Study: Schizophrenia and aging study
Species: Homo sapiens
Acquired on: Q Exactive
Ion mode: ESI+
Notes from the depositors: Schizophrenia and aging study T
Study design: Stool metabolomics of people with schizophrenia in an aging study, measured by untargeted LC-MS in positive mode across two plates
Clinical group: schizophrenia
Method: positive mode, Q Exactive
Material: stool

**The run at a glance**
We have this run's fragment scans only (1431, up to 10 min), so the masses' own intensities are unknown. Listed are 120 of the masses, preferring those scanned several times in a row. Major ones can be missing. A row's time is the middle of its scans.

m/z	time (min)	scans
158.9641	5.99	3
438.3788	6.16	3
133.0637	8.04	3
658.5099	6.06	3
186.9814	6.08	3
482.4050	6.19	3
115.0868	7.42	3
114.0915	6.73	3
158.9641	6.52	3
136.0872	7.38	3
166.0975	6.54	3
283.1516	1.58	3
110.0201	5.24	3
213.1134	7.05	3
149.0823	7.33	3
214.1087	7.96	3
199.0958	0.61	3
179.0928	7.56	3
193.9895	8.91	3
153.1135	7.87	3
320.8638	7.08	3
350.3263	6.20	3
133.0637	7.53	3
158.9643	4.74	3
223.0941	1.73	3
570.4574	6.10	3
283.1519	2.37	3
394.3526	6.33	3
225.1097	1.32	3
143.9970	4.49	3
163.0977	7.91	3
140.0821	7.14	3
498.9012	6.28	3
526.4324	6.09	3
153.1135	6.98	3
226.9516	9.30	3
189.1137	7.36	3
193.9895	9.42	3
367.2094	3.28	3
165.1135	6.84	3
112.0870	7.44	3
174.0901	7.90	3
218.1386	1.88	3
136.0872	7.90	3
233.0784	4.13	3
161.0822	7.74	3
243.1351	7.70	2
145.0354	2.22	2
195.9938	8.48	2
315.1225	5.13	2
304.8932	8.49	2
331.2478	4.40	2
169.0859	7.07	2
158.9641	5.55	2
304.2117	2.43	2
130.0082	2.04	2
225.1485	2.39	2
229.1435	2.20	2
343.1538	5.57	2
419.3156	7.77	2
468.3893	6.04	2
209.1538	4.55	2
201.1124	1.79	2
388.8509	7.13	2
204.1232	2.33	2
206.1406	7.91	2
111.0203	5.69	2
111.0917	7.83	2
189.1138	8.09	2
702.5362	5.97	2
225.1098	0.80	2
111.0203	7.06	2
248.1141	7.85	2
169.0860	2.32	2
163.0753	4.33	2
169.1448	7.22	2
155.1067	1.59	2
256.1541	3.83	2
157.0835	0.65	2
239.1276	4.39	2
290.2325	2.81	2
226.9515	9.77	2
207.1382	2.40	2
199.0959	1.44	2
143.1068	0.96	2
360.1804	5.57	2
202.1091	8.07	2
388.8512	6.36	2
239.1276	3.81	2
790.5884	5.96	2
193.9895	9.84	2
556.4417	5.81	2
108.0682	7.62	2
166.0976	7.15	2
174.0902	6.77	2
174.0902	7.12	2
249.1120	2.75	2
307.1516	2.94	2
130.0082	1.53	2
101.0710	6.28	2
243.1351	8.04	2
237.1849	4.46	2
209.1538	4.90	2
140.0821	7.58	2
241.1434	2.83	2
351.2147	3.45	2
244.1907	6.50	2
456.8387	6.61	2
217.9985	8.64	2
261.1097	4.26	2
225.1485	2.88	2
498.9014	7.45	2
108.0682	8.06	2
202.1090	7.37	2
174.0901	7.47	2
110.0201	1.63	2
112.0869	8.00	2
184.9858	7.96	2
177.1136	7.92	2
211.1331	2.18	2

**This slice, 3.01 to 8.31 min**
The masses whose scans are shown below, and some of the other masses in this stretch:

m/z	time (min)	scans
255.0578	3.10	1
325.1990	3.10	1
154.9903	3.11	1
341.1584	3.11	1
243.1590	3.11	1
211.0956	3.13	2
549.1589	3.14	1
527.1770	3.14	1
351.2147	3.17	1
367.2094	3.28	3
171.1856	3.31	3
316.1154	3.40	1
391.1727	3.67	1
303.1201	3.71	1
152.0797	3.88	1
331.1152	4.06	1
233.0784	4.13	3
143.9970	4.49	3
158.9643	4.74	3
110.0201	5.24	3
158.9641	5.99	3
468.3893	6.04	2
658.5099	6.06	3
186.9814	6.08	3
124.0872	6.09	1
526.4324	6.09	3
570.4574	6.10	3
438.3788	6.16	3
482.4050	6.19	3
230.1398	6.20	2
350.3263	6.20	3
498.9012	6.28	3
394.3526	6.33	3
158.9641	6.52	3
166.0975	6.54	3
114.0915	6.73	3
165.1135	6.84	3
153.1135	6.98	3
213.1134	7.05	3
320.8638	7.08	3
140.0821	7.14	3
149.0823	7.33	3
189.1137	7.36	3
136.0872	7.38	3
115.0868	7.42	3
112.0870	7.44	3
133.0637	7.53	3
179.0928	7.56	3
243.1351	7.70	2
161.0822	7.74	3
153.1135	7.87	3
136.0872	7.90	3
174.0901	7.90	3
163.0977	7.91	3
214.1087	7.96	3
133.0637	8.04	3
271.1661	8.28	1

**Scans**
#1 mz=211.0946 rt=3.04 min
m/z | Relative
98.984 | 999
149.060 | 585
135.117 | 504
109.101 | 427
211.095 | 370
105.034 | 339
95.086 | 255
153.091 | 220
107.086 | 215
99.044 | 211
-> Ion formula probably C9H16NaO4+. Another ion of the same compound would help confirm this.
Peak assignments: m/z 95.086 C7H11+ | m/z 99.044 C5H7O2+ | m/z 105.034 C7H5O+ | m/z 107.086 C8H11+ | m/z 109.101 C8H13+ | m/z 153.091 C9H13O2+ | m/z 211.095 precursor

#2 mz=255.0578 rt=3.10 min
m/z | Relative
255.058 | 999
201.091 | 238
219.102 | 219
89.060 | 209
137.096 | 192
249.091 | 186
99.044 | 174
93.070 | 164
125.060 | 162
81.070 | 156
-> Small ions: 99.044 C5H7O2+, 89.060 C4H9O2+. Formula: undetermined. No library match.

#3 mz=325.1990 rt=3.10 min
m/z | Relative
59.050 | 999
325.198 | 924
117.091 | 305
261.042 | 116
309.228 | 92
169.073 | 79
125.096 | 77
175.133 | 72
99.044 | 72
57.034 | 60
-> Likely formula C16H30O5 ([M+Na]+, ion C16H30NaO5+). Another ion of the same compound would help confirm this.
Peak assignments: m/z 57.034 C3H5O+ | m/z 59.050 C3H7O+ | m/z 99.044 C5H7O2+ | m/z 117.091 C6H13O2+ | m/z 125.096 C8H13O+ | m/z 175.133 C9H19O3+ | m/z 325.198 precursor

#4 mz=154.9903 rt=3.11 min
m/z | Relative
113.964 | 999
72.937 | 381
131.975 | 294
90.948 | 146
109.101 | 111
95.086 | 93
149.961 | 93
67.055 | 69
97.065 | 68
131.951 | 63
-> Reads as inorganic or metal-containing ion.

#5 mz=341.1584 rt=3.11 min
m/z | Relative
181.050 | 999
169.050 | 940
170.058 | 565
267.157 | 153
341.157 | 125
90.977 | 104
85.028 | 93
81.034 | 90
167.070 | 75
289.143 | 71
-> Small ions: 85.028 C4H5O2+, 81.034 C5H5O+. Formula candidates: C17H25O7+, score 0.13. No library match.

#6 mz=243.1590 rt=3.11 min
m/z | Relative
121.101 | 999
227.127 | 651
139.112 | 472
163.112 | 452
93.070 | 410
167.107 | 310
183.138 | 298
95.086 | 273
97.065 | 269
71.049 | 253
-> Likely formula C13H22O4 ([M+H]+, ion C13H23O4+).
Peak assignments: m/z 71.049 C4H7O+ | m/z 93.070 C7H9+ | m/z 95.086 C7H11+ | m/z 97.065 C6H9O+ | m/z 121.101 C9H13+ | m/z 139.112 C9H15O+ | m/z 163.112 C11H15O+ | m/z 167.107 C10H15O2+ | m/z 183.138 C11H19O2+ | m/z 227.127 C12H19O4+

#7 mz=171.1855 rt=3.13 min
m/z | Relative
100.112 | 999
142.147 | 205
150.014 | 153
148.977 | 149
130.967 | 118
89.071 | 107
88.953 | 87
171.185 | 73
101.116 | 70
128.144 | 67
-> Likely formula C10H22N2 ([M+H]+, ion C10H23N2+).
Structure candidates for C10H22N2 [M+H]+, most likely first: N,N,N',N'-tetraethylethene-1,2-diamine, CCN(C=CN(CC)CC)CC: 17% | other: 83%
Peak assignments: m/z 100.112 C6H14N+ | m/z 128.144 C8H18N+ | m/z 171.185 precursor

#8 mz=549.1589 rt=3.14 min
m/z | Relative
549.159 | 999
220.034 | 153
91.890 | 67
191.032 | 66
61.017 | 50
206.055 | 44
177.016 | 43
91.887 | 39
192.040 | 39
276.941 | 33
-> Ion formula C24H30NaO13+; adduct and structure open. Another ion of the same compound would help confirm this.

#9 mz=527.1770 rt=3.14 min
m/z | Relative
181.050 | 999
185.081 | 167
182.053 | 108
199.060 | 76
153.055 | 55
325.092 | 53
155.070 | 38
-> Tentatively COc1cc(C(=O)OCC2OC(Oc3cc(OC)c(OC)c(OC)c3)C(O)C(O)C2O)cc(OC)c1O or a related isomer (C24H30O13, [M+H]+).
Structure candidates for C24H30O13 [M+H]+, most likely first: COc1cc(C(=O)OCC2OC(Oc3cc(OC)c(OC)c(OC)c3)C(O)C(O)C2O)cc(OC)c1O: 12% | COc1cc(OC)c(OC2OC(COC(=O)c3cc(OC)c(O)c(OC)c3)C(O)C(O)C2O)c(OC)c1 (in silico): 4% | other: 84%
Peak assignments: m/z 153.055 C8H9O3+ | m/z 181.050 C9H9O4+ | m/z 185.081 C9H13O4+ | m/z 199.060 C9H11O5+ | m/z 325.092 C15H17O8+

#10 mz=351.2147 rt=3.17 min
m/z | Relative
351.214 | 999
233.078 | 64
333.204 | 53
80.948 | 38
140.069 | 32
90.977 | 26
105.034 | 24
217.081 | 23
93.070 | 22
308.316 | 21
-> Ion formula probably C18H32NaO5+. Another ion of the same compound would help confirm this.

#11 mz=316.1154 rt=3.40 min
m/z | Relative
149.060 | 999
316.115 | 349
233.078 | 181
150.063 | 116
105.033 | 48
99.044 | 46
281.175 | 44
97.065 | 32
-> Ion formula probably C15H19NNaO5+.
Peak assignments: m/z 99.044 C5H7O2+ | m/z 105.033 C7H5O+ | m/z 149.060 C9H9O2+ | m/z 233.078 C11H14NaO4+ | m/z 316.115 precursor

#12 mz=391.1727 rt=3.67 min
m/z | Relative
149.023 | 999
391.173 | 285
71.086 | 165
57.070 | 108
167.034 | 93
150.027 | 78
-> Ion formula probably C19H28NaO7+. The call may need more than this one scan.
Peak assignments: m/z 57.070 C4H9+ | m/z 71.086 C5H11+ | m/z 149.023 C8H5O3+ | m/z 167.034 C8H7O4+ | m/z 391.173 precursor

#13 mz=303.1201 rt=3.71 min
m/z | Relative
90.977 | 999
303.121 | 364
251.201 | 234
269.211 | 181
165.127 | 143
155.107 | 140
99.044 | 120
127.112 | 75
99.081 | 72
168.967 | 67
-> Small ions: 165.127 C11H17O+, 155.107 C9H15O2+, 127.112 C8H15O+, 99.081 C6H11O+, 99.044 C5H7O2+. Formula: undetermined. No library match.

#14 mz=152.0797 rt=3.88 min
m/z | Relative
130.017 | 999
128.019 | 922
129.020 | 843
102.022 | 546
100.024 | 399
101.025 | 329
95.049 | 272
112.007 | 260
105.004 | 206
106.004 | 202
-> Formula: undetermined. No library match.

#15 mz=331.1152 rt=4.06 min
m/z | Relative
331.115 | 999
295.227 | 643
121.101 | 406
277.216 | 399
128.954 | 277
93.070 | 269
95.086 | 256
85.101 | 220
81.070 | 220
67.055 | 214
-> Likely formula C16H20O6 ([M+Na]+, ion C16H20NaO6+). Another ion of the same compound would help confirm this.
Peak assignments: m/z 67.055 C5H7+ | m/z 81.070 C6H9+ | m/z 85.101 C6H13+ | m/z 93.070 C7H9+ | m/z 95.086 C7H11+ | m/z 121.101 C9H13+ | m/z 331.115 precursor

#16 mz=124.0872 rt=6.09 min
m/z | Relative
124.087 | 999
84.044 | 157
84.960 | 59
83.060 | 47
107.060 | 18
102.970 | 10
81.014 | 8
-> Ion formula probably C6H10N3+.

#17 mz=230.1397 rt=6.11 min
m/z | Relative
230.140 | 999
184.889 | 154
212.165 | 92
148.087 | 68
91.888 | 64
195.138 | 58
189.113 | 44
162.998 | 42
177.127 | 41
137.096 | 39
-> Ion formula probably C12H16N5+. The call may need more than this one scan.

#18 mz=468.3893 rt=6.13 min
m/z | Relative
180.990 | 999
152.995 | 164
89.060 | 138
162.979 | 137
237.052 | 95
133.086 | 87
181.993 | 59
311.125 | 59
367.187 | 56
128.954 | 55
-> Likely formula C24H50O7 ([M+NH4]+, ion C24H54NO7+). Much of the strong signal is not assigned to this ion.

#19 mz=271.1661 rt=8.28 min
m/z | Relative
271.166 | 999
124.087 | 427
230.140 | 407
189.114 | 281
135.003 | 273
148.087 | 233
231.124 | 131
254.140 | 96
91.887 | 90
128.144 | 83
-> Precursor loses NH3 to 254.140. Small ions: 148.087 C8H10N3+, 128.144 C8H18N+, 124.087 C6H10N3+. Formula candidates: C14H19N6+, score 0.42. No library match.

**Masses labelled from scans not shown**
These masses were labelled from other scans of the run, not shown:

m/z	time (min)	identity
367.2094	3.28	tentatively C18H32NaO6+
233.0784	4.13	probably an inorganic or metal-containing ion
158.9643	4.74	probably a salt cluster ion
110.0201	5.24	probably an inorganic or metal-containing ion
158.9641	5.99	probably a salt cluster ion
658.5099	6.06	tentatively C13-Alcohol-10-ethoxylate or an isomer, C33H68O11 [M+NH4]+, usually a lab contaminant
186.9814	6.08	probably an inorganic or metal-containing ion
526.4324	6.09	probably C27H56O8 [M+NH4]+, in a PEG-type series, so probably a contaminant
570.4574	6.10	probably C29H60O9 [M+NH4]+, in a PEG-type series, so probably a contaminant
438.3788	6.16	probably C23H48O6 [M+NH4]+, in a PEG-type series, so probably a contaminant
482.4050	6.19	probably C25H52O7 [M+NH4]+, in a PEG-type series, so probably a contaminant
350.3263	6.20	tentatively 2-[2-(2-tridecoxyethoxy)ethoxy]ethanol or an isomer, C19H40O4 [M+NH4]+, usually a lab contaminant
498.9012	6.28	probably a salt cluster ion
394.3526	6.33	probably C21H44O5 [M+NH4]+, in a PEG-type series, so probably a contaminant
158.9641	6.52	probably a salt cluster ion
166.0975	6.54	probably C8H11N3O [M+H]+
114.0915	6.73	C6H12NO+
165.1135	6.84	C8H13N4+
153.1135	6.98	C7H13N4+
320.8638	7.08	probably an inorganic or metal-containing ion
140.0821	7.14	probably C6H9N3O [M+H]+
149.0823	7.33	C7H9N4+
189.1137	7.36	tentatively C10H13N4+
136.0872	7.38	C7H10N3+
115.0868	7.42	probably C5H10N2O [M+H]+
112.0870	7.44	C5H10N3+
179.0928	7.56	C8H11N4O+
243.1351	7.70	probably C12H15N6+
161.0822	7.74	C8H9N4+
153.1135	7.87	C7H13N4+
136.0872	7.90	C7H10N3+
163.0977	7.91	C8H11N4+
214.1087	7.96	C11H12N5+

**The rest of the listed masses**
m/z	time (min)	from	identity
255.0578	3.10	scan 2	unknown
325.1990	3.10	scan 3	probably C16H30O5 [M+Na]+
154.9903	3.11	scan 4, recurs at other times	probably an inorganic or metal-containing ion (perhaps background, or a peak's tail)
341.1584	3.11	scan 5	unknown
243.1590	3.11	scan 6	probably C13H22O4 [M+H]+
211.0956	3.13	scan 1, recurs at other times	tentatively C9H16NaO4+ (perhaps background, or a peak's tail)
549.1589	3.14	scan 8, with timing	probably [M+Na]+ of the molecule that gives 527.1770 (C24H30O13)
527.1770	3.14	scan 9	tentatively COc1cc(C(=O)OCC2OC(Oc3cc(OC)c(OC)c(OC)c3)C(O)C(O)C2O)cc(OC)c1O or an isomer, C24H30O13 [M+H]+
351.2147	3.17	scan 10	tentatively C18H32NaO5+
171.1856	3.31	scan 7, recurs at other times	probably C10H22N2 [M+H]+ (perhaps background, or a peak's tail)
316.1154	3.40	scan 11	tentatively C15H19NNaO5+
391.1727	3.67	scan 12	tentatively C19H28NaO7+
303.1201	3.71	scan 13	unknown
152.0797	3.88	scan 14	unknown
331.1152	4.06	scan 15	probably C16H20O6 [M+Na]+
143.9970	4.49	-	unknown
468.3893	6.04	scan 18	probably C24H50O7 [M+NH4]+ (the spectrum may be mixed), in a PEG-type series, so probably a contaminant
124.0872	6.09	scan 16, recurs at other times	tentatively C6H10N3+ (perhaps background, or a peak's tail)
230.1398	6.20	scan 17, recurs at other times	tentatively C12H16N5+ (perhaps background, or a peak's tail)
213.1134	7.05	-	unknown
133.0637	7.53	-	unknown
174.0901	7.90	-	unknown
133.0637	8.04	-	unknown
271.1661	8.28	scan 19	unknown

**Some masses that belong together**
- At 3.14 min, 2 masses probably come from one molecule, tentatively COc1cc(C(=O)OCC2OC(Oc3cc(OC)c(OC)c(OC)c3)C(O)C(O)C2O)cc(OC)c1O or an isomer (C24H30O13): 527.1770 [M+H]+ and 549.1589 [M+Na]+.